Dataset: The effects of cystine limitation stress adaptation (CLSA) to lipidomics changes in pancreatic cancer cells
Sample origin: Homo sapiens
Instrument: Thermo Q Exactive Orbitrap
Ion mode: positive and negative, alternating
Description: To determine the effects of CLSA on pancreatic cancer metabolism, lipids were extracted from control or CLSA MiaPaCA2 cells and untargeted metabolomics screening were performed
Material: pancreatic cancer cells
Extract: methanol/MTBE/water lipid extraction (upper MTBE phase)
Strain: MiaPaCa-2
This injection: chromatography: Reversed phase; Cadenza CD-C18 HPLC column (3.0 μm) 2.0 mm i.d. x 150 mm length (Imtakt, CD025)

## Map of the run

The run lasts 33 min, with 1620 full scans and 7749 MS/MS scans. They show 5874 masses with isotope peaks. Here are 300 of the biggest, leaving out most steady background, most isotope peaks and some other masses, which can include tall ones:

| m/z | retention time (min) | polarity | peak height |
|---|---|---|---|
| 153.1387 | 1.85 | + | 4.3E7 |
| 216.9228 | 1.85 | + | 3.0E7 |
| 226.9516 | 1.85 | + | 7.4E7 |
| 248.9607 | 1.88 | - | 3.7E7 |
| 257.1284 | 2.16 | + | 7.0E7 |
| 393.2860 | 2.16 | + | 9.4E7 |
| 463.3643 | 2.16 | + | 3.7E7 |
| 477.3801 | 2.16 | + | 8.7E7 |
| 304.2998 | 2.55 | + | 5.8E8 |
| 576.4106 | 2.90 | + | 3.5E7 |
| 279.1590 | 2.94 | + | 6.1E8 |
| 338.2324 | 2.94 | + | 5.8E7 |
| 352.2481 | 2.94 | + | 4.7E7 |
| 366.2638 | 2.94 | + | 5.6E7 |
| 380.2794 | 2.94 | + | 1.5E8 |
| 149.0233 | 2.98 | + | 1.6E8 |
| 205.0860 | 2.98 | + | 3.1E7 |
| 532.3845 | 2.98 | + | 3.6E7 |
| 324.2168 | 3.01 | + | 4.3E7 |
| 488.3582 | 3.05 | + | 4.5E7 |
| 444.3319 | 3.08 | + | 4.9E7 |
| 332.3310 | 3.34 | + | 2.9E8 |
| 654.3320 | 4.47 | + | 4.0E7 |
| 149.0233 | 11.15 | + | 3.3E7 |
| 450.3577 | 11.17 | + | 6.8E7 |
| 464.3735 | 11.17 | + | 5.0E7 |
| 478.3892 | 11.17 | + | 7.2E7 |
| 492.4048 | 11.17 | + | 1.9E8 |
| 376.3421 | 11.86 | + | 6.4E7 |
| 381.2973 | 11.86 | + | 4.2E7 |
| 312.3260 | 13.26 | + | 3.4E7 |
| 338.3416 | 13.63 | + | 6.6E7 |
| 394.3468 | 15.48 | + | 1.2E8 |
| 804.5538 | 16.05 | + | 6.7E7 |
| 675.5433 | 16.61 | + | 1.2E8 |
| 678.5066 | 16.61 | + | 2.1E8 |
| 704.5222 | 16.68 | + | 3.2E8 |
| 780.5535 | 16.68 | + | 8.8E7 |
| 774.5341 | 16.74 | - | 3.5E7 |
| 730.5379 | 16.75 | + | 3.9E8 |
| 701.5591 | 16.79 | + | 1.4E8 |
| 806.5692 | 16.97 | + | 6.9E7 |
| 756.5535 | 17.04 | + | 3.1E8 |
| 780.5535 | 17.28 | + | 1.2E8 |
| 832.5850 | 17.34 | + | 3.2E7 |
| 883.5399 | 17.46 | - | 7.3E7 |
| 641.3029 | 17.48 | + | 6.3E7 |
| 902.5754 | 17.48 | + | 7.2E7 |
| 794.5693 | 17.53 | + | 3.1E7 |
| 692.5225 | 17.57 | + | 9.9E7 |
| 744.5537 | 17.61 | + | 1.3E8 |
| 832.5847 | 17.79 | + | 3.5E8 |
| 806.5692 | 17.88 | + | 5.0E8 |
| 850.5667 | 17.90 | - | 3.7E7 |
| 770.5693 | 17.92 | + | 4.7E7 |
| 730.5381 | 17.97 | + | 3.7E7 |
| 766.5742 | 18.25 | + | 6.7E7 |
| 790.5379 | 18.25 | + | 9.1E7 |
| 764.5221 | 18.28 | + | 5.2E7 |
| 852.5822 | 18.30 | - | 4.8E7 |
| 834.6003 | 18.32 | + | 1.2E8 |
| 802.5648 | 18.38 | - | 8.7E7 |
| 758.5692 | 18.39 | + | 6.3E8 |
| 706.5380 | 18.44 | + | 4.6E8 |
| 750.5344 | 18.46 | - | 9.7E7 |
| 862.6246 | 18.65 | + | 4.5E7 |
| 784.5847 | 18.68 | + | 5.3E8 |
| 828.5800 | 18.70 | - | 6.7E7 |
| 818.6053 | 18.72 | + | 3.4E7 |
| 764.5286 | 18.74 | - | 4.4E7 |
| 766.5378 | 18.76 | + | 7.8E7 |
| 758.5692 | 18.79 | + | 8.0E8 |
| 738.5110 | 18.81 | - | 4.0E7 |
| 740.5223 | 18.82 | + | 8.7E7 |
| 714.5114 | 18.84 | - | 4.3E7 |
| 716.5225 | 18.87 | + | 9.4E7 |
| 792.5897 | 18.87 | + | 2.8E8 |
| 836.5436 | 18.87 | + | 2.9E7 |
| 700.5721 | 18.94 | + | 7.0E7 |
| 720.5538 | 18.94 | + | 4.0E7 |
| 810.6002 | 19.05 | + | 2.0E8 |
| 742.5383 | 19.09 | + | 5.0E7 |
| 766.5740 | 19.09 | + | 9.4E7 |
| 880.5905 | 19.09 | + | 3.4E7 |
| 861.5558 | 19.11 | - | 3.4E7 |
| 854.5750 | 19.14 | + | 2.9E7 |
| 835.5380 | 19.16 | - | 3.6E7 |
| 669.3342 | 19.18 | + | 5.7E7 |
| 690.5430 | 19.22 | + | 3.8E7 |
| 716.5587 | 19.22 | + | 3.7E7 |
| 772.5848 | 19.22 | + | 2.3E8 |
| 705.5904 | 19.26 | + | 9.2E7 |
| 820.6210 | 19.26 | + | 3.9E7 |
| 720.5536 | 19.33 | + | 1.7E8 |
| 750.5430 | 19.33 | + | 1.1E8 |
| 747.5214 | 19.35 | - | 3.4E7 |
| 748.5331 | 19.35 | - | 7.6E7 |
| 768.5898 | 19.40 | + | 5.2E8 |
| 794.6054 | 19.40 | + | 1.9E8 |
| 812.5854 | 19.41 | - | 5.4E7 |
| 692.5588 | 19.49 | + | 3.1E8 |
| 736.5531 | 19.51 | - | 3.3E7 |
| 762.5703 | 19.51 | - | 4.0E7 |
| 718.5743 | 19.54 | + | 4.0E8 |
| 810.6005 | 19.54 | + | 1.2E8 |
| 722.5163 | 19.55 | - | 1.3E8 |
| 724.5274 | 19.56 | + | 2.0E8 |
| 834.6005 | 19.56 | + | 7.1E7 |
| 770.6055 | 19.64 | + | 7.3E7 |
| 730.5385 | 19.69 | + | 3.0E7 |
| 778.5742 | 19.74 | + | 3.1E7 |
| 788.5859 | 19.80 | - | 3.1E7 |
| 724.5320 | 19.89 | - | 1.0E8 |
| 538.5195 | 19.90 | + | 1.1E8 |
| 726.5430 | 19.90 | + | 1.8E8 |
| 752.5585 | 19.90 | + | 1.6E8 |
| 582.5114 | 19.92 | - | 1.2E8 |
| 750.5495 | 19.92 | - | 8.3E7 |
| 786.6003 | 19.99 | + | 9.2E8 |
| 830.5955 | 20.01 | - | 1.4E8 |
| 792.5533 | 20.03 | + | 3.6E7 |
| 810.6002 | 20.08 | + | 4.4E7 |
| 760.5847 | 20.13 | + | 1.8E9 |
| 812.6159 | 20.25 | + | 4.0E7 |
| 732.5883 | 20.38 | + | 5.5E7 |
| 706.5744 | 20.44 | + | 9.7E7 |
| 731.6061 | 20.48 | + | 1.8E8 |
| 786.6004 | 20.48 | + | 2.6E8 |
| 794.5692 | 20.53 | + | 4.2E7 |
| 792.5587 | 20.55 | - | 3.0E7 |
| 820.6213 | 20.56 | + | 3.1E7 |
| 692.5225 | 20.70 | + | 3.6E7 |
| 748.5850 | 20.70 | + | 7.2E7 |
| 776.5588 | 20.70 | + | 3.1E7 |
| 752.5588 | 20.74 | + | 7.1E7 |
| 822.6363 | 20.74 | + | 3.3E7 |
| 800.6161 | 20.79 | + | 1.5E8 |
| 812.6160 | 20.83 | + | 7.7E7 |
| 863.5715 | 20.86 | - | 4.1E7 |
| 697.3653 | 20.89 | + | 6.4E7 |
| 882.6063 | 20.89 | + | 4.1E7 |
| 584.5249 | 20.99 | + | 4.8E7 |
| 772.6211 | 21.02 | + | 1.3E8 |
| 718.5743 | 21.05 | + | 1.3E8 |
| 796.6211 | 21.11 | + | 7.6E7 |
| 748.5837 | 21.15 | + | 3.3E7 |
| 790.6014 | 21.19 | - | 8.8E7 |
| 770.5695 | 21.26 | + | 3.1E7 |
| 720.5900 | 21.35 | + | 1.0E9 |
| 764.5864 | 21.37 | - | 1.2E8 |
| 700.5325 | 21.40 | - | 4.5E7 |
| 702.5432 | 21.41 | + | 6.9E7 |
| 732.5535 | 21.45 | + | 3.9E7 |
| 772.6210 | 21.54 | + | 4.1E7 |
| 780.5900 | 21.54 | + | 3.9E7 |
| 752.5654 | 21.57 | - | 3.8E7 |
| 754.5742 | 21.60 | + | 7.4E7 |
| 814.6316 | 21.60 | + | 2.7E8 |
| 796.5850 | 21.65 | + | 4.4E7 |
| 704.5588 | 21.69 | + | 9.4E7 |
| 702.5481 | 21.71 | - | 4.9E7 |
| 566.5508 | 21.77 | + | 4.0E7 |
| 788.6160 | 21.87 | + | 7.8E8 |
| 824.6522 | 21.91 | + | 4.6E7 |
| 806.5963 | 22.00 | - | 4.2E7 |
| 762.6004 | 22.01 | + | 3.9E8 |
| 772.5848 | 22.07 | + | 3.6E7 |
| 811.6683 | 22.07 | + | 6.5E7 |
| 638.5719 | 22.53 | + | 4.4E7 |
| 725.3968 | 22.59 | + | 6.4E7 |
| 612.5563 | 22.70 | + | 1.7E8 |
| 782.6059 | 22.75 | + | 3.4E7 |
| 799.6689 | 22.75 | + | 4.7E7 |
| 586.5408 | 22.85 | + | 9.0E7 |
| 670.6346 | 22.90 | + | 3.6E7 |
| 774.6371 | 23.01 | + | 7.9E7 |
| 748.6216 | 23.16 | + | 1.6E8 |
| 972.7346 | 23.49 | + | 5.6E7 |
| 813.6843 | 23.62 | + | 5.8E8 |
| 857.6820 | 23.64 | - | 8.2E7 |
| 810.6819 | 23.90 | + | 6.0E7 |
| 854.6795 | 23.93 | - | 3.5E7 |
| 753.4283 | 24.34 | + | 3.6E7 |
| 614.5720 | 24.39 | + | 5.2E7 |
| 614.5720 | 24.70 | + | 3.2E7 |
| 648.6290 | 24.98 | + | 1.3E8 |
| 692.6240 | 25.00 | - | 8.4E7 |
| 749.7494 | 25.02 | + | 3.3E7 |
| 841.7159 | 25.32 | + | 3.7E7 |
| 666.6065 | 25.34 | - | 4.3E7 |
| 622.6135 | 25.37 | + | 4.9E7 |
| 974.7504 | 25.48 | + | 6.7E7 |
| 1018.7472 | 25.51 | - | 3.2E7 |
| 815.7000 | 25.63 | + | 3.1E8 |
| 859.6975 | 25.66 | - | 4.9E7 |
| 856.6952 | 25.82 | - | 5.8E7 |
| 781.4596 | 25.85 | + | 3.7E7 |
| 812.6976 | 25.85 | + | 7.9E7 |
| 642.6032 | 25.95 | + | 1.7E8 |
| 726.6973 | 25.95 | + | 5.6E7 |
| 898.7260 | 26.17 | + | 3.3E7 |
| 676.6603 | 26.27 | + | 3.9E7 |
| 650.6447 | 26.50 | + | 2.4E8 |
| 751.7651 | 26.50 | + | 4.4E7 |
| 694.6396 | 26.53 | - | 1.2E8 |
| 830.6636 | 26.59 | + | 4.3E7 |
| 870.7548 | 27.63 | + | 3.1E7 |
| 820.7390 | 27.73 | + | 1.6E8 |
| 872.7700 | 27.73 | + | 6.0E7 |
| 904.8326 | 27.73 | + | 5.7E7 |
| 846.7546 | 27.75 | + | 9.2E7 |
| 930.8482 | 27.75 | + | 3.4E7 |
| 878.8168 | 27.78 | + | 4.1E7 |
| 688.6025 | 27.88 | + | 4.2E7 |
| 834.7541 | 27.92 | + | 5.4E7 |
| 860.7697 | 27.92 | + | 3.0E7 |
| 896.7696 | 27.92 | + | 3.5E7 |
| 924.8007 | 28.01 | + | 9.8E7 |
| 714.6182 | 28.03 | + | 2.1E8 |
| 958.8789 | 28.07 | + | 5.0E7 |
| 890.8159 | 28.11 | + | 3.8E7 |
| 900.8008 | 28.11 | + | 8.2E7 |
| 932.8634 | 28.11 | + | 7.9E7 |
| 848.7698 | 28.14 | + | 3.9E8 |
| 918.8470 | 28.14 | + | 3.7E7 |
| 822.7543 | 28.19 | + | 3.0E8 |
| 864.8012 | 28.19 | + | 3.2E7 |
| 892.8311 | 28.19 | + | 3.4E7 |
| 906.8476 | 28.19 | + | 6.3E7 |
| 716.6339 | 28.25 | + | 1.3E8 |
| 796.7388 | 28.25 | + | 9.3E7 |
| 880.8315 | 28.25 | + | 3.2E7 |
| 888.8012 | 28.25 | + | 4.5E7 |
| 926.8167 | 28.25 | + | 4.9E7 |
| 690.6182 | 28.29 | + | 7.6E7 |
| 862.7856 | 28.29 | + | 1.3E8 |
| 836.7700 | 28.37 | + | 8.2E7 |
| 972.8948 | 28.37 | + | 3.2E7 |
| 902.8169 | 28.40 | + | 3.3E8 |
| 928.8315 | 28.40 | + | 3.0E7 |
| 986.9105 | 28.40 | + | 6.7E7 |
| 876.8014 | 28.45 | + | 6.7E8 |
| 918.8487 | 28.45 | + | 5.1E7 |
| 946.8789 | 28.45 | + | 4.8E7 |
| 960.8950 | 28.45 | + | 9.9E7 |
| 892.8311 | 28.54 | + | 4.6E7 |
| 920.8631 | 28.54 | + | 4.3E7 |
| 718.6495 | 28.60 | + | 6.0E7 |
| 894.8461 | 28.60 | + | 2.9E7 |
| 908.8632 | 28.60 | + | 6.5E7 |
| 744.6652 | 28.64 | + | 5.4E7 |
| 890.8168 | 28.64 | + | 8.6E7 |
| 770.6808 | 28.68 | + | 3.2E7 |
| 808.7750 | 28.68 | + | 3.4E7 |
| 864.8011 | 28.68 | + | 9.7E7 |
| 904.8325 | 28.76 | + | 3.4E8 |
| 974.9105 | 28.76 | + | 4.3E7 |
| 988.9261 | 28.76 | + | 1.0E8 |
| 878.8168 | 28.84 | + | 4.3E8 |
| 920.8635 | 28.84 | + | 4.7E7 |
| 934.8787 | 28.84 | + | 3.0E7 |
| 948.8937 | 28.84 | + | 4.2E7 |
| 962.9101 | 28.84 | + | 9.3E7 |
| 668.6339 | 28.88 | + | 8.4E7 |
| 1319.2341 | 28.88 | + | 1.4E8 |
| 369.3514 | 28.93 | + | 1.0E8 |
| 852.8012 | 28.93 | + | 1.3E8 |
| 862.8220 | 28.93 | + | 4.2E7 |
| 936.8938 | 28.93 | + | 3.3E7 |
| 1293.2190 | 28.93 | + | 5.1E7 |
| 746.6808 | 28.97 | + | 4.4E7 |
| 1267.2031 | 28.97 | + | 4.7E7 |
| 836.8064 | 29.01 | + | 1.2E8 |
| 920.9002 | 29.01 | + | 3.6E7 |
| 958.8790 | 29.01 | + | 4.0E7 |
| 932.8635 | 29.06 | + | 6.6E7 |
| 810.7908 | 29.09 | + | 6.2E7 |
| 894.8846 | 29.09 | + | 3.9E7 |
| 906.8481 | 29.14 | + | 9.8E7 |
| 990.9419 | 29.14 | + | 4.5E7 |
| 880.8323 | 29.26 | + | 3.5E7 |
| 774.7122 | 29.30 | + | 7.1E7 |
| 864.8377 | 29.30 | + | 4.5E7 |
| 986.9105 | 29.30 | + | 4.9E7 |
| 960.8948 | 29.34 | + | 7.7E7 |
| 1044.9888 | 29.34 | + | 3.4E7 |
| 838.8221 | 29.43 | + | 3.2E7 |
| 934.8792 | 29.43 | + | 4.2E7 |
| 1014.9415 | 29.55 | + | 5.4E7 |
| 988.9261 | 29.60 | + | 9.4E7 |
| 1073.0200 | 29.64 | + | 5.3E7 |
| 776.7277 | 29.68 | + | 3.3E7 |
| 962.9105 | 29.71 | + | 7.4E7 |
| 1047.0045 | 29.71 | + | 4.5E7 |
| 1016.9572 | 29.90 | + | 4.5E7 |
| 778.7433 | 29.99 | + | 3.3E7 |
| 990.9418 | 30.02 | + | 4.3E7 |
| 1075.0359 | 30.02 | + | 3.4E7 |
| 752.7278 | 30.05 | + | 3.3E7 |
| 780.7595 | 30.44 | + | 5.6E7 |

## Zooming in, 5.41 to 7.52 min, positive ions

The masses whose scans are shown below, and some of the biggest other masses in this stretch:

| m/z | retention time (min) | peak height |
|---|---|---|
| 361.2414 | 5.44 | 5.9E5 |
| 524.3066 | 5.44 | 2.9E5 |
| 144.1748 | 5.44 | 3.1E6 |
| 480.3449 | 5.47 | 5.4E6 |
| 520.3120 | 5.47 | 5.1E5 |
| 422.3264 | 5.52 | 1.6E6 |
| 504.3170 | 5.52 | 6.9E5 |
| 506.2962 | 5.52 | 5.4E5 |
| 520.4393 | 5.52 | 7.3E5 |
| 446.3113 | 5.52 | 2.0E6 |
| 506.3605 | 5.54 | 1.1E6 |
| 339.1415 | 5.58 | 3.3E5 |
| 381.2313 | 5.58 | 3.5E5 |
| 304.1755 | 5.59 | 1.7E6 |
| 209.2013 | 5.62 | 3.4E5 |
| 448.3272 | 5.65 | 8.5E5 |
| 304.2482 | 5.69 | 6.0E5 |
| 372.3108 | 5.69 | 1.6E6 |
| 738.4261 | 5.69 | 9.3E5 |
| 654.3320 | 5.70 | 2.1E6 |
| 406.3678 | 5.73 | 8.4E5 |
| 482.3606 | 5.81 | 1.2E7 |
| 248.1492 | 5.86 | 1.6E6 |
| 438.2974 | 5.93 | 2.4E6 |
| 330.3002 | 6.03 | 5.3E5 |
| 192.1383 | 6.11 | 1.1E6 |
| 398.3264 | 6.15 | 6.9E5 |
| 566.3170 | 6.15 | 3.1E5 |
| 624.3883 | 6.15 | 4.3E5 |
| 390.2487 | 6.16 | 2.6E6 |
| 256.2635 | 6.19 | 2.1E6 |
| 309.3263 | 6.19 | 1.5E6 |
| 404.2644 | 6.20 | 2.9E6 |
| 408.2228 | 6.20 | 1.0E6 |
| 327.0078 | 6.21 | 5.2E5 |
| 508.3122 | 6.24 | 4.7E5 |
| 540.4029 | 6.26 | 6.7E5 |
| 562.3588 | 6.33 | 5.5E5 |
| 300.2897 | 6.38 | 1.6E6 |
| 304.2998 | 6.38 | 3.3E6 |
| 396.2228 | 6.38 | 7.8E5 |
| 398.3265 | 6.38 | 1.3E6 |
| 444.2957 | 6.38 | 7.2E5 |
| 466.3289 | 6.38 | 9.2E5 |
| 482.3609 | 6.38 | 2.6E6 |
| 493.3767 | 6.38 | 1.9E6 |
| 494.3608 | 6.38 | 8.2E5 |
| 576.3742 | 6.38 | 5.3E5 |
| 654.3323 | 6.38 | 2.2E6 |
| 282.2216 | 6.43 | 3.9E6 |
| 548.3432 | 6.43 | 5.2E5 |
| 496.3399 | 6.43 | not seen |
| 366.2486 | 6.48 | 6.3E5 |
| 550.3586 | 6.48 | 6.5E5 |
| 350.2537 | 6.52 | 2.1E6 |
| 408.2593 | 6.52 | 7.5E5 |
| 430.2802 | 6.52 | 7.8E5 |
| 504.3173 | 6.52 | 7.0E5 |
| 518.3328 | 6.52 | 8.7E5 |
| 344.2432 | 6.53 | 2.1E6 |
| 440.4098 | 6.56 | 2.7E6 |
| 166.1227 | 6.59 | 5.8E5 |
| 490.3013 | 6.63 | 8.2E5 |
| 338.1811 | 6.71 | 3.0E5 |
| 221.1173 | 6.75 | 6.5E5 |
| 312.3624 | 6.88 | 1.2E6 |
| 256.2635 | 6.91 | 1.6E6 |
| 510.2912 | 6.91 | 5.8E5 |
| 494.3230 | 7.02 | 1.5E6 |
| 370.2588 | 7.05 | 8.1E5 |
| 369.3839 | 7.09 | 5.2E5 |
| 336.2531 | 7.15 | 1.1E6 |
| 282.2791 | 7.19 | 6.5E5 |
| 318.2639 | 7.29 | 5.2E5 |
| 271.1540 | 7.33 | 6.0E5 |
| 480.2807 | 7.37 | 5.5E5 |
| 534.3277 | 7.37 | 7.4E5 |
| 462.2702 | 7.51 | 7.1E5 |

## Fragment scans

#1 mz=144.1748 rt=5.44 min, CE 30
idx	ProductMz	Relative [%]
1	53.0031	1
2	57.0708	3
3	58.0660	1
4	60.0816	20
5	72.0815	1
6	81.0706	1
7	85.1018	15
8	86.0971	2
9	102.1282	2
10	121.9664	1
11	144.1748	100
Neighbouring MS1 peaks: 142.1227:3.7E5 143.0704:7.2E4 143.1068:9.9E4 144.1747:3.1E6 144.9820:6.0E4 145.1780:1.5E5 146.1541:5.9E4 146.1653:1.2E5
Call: Best ion formula, uncertain: C9H22N+. The call may need more than this one scan. (p = 0.84).
Peak assignments:
- 144.1748 C9H22N+ precursor
- 102.1282 C6H16N+ (loss of C3H6)
- 86.0971 C5H12N+ (loss of C4H10)
- 85.1018 C6H13+ (loss of C3H9N)
- 60.0816 C3H10N+ (loss of C6H12)
- 57.0708 C4H9+ (loss of C5H13N)

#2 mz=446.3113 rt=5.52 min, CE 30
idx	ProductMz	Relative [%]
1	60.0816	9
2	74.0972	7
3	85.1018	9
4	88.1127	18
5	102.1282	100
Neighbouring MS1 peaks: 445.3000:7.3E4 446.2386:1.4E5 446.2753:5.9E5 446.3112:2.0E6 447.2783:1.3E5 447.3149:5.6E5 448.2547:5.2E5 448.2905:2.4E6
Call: Candidate ion formulas, none certain: C23H44NO7+ 0.87. Under C23H44NO7+: fragment formulas: 102.1282 C6H16N+, 88.1127 C5H14N+, 85.1018 C6H13+, 74.0972 C4H12N+, 60.0816 C3H10N+.

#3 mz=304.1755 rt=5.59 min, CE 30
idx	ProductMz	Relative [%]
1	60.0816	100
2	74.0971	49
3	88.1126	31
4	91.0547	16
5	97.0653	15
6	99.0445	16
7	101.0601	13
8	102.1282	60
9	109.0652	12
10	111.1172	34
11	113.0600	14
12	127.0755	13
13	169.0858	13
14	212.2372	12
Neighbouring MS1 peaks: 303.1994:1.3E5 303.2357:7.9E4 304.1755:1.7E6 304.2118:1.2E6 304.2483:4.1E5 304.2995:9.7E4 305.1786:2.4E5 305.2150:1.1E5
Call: Best ion formula, uncertain: C14H26NO6+. (p = 0.78) The spectrum may be mixed.
Peak assignments:
- 169.0858 C9H13O3+ (loss of C5H13NO3)
- 127.0755 C7H11O2+ (loss of C7H15NO4)
- 113.0600 C6H9O2+ (loss of C8H17NO4)
- 111.1172 C8H15+ (loss of C6H11NO6)
- 109.0652 C7H9O+ (loss of C7H17NO5)
- 101.0601 C5H9O2+
- 99.0445 C5H7O2+
- 97.0653 C6H9O+
- 91.0547 C7H7+

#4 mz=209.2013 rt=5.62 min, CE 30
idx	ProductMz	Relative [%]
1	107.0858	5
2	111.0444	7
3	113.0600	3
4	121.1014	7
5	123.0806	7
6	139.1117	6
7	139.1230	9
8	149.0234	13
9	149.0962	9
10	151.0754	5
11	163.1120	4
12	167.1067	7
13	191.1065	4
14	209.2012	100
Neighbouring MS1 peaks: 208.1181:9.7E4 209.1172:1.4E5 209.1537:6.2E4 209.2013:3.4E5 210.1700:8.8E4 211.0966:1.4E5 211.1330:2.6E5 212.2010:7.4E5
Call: Best ion formula, uncertain: C13H25N2+. The call may need more than this one scan.

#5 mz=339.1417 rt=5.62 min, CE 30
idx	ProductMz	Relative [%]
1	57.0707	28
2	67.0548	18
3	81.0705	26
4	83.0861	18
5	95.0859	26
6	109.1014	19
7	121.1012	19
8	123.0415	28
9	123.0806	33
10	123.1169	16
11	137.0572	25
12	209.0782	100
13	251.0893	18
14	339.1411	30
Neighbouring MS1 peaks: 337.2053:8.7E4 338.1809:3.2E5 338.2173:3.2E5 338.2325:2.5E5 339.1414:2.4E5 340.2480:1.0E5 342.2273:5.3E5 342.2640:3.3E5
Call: Best ion formula, uncertain: C15H24NaO7+. (p = 0.51).
Peak assignments:
- 339.1411 C15H24NaO7+ precursor
- 251.0893 C11H16NaO5+ (loss of C4H8O2)
- 209.0782 C9H14NaO4+ (loss of C6H10O3)
- 137.0572 C6H10NaO2+
- 123.1169 C9H15+
- 123.0806 C8H11O+
- 123.0415 C5H8NaO2+
- 121.1012 C9H13+
- 109.1014 C8H13+
- 95.0859 C7H11+
- 83.0861 C6H11+
- 81.0705 C6H9+
- 67.0548 C5H7+
- 57.0707 C4H9+

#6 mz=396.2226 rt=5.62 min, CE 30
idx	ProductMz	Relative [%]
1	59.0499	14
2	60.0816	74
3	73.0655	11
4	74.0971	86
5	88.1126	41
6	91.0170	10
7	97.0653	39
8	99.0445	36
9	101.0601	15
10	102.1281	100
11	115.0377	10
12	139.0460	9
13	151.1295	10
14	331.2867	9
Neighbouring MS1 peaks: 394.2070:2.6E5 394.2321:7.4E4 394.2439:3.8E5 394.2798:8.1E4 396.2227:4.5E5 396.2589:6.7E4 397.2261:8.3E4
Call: Best ion formula, uncertain: C17H34NO9+. (p = 0.86).
Peak assignments:
- 101.0601 C5H9O2+
- 99.0445 C5H7O2+
- 97.0653 C6H9O+
- 73.0655 C4H9O+
- 59.0499 C3H7O+

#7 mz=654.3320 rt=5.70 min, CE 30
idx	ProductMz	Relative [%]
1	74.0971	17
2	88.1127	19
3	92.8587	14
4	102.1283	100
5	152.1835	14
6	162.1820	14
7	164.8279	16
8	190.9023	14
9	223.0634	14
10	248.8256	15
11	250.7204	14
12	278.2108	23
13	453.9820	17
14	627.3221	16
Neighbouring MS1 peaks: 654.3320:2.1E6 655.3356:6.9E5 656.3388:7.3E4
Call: Precursor loses HCN to 627.3221. Fragments with one fitting formula: 102.1283 C6H16N+, 88.1127 C5H14N+, 74.0971 C4H12N+.

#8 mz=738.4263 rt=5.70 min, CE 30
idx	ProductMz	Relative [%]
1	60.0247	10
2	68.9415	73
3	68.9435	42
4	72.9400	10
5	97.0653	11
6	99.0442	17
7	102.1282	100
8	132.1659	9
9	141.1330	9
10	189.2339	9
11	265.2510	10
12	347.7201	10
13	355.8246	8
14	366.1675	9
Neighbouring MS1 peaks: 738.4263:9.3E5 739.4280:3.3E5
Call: Fragments with one fitting formula: 102.1282 C6H16N+, 99.0442 C5H7O2+, 97.0653 C6H9O+.

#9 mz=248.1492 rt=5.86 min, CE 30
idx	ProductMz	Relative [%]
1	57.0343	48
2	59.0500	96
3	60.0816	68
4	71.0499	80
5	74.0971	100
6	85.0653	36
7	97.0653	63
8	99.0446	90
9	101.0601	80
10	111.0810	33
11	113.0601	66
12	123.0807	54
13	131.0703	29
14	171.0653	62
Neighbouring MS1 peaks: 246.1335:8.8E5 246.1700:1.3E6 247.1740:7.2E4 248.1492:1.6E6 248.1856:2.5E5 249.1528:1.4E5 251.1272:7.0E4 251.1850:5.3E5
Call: Best ion formula, uncertain: C11H22NO5+. (p = 0.87).
Peak assignments:
- 171.0653 C8H11O4+
- 131.0703 C6H11O3+ (loss of C5H11NO2)
- 123.0807 C8H11O+
- 113.0601 C6H9O2+ (loss of C5H13NO3)
- 111.0810 C7H11O+ (loss of C4H11NO4)
- 101.0601 C5H9O2+ (loss of C6H13NO3)
- 99.0446 C5H7O2+ (loss of C6H15NO3)
- 97.0653 C6H9O+ (loss of C5H13NO4)
- 85.0653 C5H9O+ (loss of C6H13NO4)
- 71.0499 C4H7O+ (loss of C7H15NO4)
- 59.0500 C3H7O+ (loss of C8H15NO4)
- 57.0343 C3H5O+ (loss of C8H17NO4)

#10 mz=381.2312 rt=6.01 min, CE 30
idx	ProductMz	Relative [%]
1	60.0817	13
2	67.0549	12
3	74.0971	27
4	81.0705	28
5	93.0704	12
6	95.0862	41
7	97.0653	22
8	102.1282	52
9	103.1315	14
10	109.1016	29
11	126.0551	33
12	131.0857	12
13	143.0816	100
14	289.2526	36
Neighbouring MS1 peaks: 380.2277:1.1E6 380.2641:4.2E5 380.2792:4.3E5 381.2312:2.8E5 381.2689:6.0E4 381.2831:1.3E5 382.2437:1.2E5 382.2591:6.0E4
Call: Fragments with one fitting formula: 143.0816 C6H11N2O2+, 131.0857 C10H11+, 126.0551 C6H8NO2+, 109.1016 C8H13+, 102.1282 C6H16N+, 97.0653 C6H9O+, 95.0862 C7H11+, 93.0704 C7H9+, 81.0705 C6H9+, 74.0971 C4H12N+, 67.0549 C5H7+.

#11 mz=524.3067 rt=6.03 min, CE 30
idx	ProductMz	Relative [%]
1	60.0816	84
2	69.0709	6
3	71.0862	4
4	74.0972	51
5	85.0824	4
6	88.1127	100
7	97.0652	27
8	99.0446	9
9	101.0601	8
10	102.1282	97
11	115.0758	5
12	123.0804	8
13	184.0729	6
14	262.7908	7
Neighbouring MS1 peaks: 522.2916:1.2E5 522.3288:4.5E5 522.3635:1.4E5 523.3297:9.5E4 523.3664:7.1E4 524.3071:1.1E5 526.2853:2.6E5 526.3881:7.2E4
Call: Fragments with one fitting formula: 123.0804 C8H11O+, 102.1282 C6H16N+, 101.0601 C5H9O2+, 99.0446 C5H7O2+, 97.0652 C6H9O+, 88.1127 C5H14N+, 74.0972 C4H12N+.

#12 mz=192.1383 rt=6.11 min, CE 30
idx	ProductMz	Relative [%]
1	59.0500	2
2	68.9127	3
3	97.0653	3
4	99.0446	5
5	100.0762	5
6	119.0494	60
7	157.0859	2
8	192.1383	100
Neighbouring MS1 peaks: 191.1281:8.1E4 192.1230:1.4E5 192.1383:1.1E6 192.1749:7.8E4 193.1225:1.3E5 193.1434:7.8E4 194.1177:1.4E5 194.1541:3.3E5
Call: Composition C12H18NO+; not identified further. (p = 0.98). Class: Benzene and substituted derivatives. This scan alone may not settle the call.
Peak assignments:
- 192.1383 C12H18NO+ precursor
- 119.0494 C8H7O+ (loss of C4H11N)
- 100.0762 C5H10NO+ (loss of C7H8)
- 97.0653 C6H9O+ (loss of C6H9N)
- 59.0500 C3H7O+ (loss of C9H11N)

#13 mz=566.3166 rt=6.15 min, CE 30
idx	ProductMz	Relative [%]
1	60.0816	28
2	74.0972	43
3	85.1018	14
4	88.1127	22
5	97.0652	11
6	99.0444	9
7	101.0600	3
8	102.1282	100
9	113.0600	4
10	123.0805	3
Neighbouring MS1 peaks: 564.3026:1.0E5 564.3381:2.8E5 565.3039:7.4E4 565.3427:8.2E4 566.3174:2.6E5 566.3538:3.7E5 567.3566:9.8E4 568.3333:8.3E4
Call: Candidate ion formulas, none certain: C26H48NO12+ 0.74. Under C26H48NO12+: peaks explained: 99.0444 C5H7O2+, 97.0652 C6H9O+, 85.1018 C6H13+. The spectrum may be mixed.

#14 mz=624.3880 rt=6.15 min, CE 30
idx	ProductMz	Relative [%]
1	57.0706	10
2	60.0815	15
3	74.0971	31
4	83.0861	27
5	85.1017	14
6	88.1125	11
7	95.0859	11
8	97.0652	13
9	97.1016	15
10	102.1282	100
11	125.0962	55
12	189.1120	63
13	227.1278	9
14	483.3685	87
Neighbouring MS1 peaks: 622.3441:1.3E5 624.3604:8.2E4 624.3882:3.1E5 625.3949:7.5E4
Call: Best ion formula, uncertain: C30H59NO10P+. (p = 0.58).
Peak assignments:
- 483.3685 C28H51O6+ (loss of C2H8NO4P)
- 227.1278 C12H19O4+
- 189.1120 C9H17O4+
- 125.0962 C8H13O+
- 102.1282 C6H16N+
- 97.1016 C7H13+
- 97.0652 C6H9O+
- 95.0859 C7H11+
- 88.1125 C5H14N+
- 85.1017 C6H13+
- 83.0861 C6H11+
- 74.0971 C4H12N+
- 60.0815 C3H10N+
- 57.0706 C4H9+

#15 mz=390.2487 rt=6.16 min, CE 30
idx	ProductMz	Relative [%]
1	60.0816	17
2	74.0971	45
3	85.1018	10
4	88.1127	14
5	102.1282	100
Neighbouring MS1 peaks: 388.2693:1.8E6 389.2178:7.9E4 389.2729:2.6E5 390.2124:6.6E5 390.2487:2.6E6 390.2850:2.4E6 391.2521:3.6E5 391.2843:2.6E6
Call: Best ion formula, uncertain: C19H36NO7+. (p = 0.70) The spectrum may be mixed.
Peak assignments:
- 85.1018 C6H13+

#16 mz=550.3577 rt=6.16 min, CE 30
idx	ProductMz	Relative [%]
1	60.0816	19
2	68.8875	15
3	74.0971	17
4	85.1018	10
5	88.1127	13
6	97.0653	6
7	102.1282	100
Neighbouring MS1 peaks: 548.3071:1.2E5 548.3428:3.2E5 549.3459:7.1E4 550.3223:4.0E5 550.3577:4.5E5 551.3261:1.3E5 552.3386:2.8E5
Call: Candidate ion formulas, none certain: C27H52NO10+ 0.55. Under C27H52NO10+: fragment formulas: 97.0653 C6H9O+, 85.1018 C6H13+.

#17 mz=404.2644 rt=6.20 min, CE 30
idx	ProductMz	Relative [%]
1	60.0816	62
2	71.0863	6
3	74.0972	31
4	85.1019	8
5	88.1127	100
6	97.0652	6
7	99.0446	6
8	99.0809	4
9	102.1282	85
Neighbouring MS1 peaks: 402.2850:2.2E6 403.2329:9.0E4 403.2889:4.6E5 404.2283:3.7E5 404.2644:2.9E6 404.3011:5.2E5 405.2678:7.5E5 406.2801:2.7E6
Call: Fragments with one fitting formula: 102.1282 C6H16N+, 99.0446 C5H7O2+, 97.0652 C6H9O+, 88.1127 C5H14N+, 85.1019 C6H13+, 74.0972 C4H12N+, 71.0863 C5H11+.

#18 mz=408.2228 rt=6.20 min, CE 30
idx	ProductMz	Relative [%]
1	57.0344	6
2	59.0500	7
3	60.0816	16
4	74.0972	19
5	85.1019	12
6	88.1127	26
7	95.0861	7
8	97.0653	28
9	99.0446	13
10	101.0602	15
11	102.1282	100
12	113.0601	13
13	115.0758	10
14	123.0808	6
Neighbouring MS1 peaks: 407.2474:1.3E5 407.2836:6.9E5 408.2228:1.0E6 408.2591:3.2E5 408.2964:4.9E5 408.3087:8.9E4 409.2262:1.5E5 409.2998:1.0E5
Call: Best ion formula, uncertain: C18H34NO9+. (p = 0.78).
Peak assignments:
- 123.0808 C8H11O+
- 115.0758 C6H11O2+
- 113.0601 C6H9O2+
- 101.0602 C5H9O2+
- 99.0446 C5H7O2+
- 97.0653 C6H9O+
- 95.0861 C7H11+
- 85.1019 C6H13+
- 59.0500 C3H7O+
- 57.0344 C3H5O+

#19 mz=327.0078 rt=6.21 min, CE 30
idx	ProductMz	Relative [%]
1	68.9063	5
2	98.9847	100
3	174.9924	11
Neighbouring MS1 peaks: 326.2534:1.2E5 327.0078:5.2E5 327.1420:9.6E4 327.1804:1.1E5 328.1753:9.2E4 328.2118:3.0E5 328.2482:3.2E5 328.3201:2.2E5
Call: Best ion formula, uncertain: C9H19Cl3O4P+.

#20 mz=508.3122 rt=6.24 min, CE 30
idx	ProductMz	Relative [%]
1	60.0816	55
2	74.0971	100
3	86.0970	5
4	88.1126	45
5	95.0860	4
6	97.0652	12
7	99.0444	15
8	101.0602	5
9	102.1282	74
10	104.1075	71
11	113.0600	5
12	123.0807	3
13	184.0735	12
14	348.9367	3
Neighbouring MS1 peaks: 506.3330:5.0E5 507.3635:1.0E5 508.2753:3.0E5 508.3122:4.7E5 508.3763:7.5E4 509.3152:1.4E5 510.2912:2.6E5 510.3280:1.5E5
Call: Candidate ion formulas, none certain: C24H46NO10+ 0.75. Under C24H46NO10+: peaks explained: 113.0600 C6H9O2+, 101.0602 C5H9O2+, 99.0444 C5H7O2+, 97.0652 C6H9O+.

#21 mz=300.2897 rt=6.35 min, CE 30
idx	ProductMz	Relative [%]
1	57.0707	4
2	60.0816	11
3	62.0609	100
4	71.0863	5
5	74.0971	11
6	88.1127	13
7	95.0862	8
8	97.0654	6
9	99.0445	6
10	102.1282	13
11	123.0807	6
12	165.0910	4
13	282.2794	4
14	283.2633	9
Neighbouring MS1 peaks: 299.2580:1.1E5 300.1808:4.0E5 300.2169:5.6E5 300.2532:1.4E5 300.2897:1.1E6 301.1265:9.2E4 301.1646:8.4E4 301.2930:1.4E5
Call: Likely Palmitoylethanolamide, CCCCCCCCCCCCCCCC(=O)NCCO or a close isomer (C18H37NO2, [M+H]+). (p = 0.83) The spectrum may be mixed.
Peak assignments:
- 283.2633 C18H35O2+ (loss of NH3)
- 282.2794 C18H36NO+ (loss of H2O)
- 123.0807 C8H11O+
- 102.1282 C6H16N+ (loss of C12H22O2)
- 99.0445 C5H7O2+
- 97.0654 C6H9O+
- 95.0862 C7H11+
- 88.1127 C5H14N+
- 74.0971 C4H12N+
- 71.0863 C5H11+
- 62.0609 C2H8NO+
- 60.0816 C3H10N+

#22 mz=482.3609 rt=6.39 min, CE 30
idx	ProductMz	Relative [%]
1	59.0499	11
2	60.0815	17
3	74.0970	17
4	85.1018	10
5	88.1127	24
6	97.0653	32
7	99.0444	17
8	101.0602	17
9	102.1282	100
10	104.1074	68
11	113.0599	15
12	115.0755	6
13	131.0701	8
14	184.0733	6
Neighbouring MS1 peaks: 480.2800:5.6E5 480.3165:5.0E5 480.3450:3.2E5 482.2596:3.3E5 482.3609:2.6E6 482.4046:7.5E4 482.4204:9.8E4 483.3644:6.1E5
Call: A weak lead: LPC O-16:0, C24H52NO6P, [M+H]+. The call may need more than this one scan. (p = 0.63).
Peak assignments:
- 184.0733 C5H15NO4P+
- 131.0701 C6H11O3+
- 115.0755 C6H11O2+
- 113.0599 C6H9O2+
- 104.1074 C5H14NO+
- 102.1282 C6H16N+
- 101.0602 C5H9O2+
- 99.0444 C5H7O2+
- 97.0653 C6H9O+
- 88.1127 C5H14N+
- 85.1018 C6H13+
- 74.0970 C4H12N+
- 60.0815 C3H10N+
- 59.0499 C3H7O+

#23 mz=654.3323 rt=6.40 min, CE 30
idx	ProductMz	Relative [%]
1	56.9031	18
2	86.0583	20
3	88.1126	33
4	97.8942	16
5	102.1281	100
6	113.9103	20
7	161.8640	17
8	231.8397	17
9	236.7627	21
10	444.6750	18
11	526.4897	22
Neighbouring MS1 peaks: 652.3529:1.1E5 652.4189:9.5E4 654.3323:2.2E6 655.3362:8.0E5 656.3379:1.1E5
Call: Best ion formula, uncertain: C34H48N5O6S+. (p = 0.55).
Peak assignments:
- 102.1281 C6H16N+
- 88.1126 C5H14N+

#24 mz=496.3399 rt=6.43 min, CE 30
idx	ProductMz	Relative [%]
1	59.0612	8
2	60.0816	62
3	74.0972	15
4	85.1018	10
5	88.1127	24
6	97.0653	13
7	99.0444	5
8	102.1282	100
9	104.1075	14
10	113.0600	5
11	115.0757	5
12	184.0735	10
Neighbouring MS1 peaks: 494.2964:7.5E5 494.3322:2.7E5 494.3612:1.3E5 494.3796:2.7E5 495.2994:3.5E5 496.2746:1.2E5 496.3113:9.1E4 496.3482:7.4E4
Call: Best ion formula, uncertain: C24H51NO7P+. (p = 0.66).
Peak assignments:
- 184.0735 C5H15NO4P+
- 115.0757 C6H11O2+
- 113.0600 C6H9O2+
- 104.1075 C5H14NO+
- 102.1282 C6H16N+
- 99.0444 C5H7O2+
- 97.0653 C6H9O+
- 88.1127 C5H14N+
- 85.1018 C6H13+
- 74.0972 C4H12N+
- 60.0816 C3H10N+

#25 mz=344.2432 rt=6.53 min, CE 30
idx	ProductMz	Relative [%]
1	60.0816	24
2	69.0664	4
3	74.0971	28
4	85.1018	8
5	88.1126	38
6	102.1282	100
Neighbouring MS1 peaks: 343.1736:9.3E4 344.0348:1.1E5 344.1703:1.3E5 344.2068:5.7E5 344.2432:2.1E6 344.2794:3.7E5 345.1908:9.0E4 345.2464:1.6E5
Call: Best ion formula, uncertain: C18H34NO5+. (p = 0.81).
Peak assignments:
- 102.1282 C6H16N+
- 88.1126 C5H14N+
- 85.1018 C6H13+
- 74.0971 C4H12N+
- 60.0816 C3H10N+

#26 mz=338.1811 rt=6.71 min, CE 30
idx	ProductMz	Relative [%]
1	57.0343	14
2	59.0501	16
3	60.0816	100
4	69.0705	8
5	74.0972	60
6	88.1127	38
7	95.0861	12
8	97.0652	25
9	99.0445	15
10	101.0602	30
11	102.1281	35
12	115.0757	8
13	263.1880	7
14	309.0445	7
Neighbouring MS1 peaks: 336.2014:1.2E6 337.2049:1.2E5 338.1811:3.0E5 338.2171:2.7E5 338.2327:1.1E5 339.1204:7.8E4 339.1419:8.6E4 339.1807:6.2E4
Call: Best ion formula, uncertain: C14H28NO8+. (p = 0.63) The spectrum may be mixed.
Peak assignments:
- 115.0757 C6H11O2+
- 101.0602 C5H9O2+
- 99.0445 C5H7O2+
- 97.0652 C6H9O+
- 95.0861 C7H11+
- 69.0705 C5H9+
- 59.0501 C3H7O+
- 57.0343 C3H5O+

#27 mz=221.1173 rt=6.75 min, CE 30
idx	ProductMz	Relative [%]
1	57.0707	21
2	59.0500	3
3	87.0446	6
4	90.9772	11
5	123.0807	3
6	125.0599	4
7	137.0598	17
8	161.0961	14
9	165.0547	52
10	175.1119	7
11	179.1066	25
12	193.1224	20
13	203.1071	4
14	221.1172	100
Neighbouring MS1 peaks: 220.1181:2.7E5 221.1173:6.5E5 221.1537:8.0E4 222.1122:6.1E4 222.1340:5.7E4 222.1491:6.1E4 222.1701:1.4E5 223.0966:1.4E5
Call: C13H17O3+; most likely C13H16O3 as [M+H]+. No structure assigned. (p = 0.80).
Peak assignments:
- 221.1172 C13H17O3+ precursor
- 203.1071 C13H15O2+ (loss of H2O)
- 193.1224 C12H17O2+ (loss of CO)
- 179.1066 C11H15O2+ (loss of C2H2O)
- 175.1119 C12H15O+ (loss of CH2O2)
- 165.0547 C9H9O3+ (loss of C4H8)
- 161.0961 C11H13O+ (loss of C2H4O2)
- 137.0598 C8H9O2+ (loss of C5H8O)
- 125.0599 C7H9O2+ (loss of C6H8O)
- 123.0807 C8H11O+ (loss of C5H6O2)
- 87.0446 C4H7O2+ (loss of C9H10O)
- 59.0500 C3H7O+ (loss of C10H10O2)
- 57.0707 C4H9+ (loss of C9H8O3)

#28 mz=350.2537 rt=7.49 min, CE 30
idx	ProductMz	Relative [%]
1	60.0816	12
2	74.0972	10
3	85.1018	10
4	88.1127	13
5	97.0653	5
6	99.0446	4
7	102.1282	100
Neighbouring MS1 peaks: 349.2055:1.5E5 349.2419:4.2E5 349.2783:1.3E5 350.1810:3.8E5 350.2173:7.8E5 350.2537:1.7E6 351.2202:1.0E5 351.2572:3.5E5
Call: Best ion formula, uncertain: C17H36NO6+. (p = 0.73).
Peak assignments:
- 99.0446 C5H7O2+
- 97.0653 C6H9O+
- 85.1018 C6H13+

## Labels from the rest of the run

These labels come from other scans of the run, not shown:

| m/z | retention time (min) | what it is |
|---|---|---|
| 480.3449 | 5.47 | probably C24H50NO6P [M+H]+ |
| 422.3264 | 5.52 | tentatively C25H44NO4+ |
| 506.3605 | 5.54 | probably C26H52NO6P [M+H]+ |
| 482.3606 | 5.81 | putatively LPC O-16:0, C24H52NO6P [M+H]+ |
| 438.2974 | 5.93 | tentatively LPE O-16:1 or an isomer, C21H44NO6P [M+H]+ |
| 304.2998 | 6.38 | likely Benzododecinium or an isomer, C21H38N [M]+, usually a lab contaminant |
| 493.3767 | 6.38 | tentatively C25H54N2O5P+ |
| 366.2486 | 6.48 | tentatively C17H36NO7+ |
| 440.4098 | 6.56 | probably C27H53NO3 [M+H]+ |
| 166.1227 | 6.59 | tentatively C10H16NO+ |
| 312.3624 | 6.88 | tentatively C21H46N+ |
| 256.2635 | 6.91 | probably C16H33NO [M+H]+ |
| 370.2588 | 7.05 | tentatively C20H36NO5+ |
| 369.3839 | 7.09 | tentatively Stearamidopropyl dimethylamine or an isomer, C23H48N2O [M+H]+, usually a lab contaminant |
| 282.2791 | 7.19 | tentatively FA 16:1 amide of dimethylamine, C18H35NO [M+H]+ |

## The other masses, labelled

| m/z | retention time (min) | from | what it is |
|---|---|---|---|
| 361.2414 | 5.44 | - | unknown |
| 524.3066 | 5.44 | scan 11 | unknown |
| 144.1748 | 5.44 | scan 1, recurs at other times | tentatively C9H22N+ (perhaps background, or a peak's tail) |
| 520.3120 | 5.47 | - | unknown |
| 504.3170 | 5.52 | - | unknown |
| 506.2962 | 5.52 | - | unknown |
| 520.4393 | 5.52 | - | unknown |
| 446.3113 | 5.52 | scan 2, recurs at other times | unknown (perhaps background, or a peak's tail) |
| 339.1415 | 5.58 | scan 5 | tentatively C15H24NaO7+ |
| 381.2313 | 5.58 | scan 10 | unknown |
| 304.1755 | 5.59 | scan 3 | tentatively C14H26NO6+ (the spectrum may be mixed) |
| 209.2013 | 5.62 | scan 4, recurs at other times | tentatively C13H25N2+ (perhaps background, or a peak's tail) |
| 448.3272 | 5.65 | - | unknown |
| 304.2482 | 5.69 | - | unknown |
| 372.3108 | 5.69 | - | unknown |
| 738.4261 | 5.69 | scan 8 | unknown |
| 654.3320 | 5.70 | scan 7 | unknown |
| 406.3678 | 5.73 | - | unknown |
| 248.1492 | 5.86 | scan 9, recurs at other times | tentatively C11H22NO5+ (perhaps background, or a peak's tail) |
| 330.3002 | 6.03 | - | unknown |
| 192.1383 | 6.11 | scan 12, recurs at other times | probably C12H18NO+ (perhaps background, or a peak's tail) |
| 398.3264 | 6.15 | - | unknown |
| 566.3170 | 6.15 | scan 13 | unknown |
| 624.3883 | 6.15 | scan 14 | tentatively C30H59NO10P+ |
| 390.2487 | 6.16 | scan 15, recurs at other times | tentatively C19H36NO7+ (the spectrum may be mixed) (perhaps background, or a peak's tail) |
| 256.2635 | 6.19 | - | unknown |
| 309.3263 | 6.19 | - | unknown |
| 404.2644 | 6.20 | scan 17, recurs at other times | unknown (perhaps background, or a peak's tail) |
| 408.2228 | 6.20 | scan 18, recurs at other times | tentatively C18H34NO9+ (perhaps background, or a peak's tail) |
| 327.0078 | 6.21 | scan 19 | tentatively C9H19Cl3O4P+ |
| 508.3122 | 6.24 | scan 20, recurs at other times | unknown (perhaps background, or a peak's tail) |
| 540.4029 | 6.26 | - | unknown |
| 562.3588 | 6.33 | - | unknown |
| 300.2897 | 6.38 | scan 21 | likely Palmitoylethanolamide or an isomer, C18H37NO2 [M+H]+ (the spectrum may be mixed) |
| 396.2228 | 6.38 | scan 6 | tentatively C17H34NO9+ |
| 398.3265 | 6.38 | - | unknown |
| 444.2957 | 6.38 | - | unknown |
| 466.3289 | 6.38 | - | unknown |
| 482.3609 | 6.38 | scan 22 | tentatively LPC O-16:0, C24H52NO6P [M+H]+ |
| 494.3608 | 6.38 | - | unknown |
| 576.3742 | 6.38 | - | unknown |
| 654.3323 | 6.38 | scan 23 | tentatively C34H48N5O6S+ |
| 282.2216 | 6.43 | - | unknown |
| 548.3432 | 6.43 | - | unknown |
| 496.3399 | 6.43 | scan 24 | tentatively C24H51NO7P+ (not in the survey scan, so doubtful) |
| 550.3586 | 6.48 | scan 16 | unknown |
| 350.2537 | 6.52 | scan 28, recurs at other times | tentatively C17H36NO6+ (perhaps background, or a peak's tail) |
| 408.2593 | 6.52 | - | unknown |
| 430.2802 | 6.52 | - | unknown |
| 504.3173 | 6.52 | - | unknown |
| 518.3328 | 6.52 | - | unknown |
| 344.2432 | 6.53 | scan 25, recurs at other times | tentatively C18H34NO5+ (perhaps background, or a peak's tail) |
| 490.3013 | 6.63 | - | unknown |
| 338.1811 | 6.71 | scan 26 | tentatively C14H28NO8+ (the spectrum may be mixed) |
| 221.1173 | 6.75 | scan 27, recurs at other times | probably C13H16O3 [M+H]+ (perhaps background, or a peak's tail) |
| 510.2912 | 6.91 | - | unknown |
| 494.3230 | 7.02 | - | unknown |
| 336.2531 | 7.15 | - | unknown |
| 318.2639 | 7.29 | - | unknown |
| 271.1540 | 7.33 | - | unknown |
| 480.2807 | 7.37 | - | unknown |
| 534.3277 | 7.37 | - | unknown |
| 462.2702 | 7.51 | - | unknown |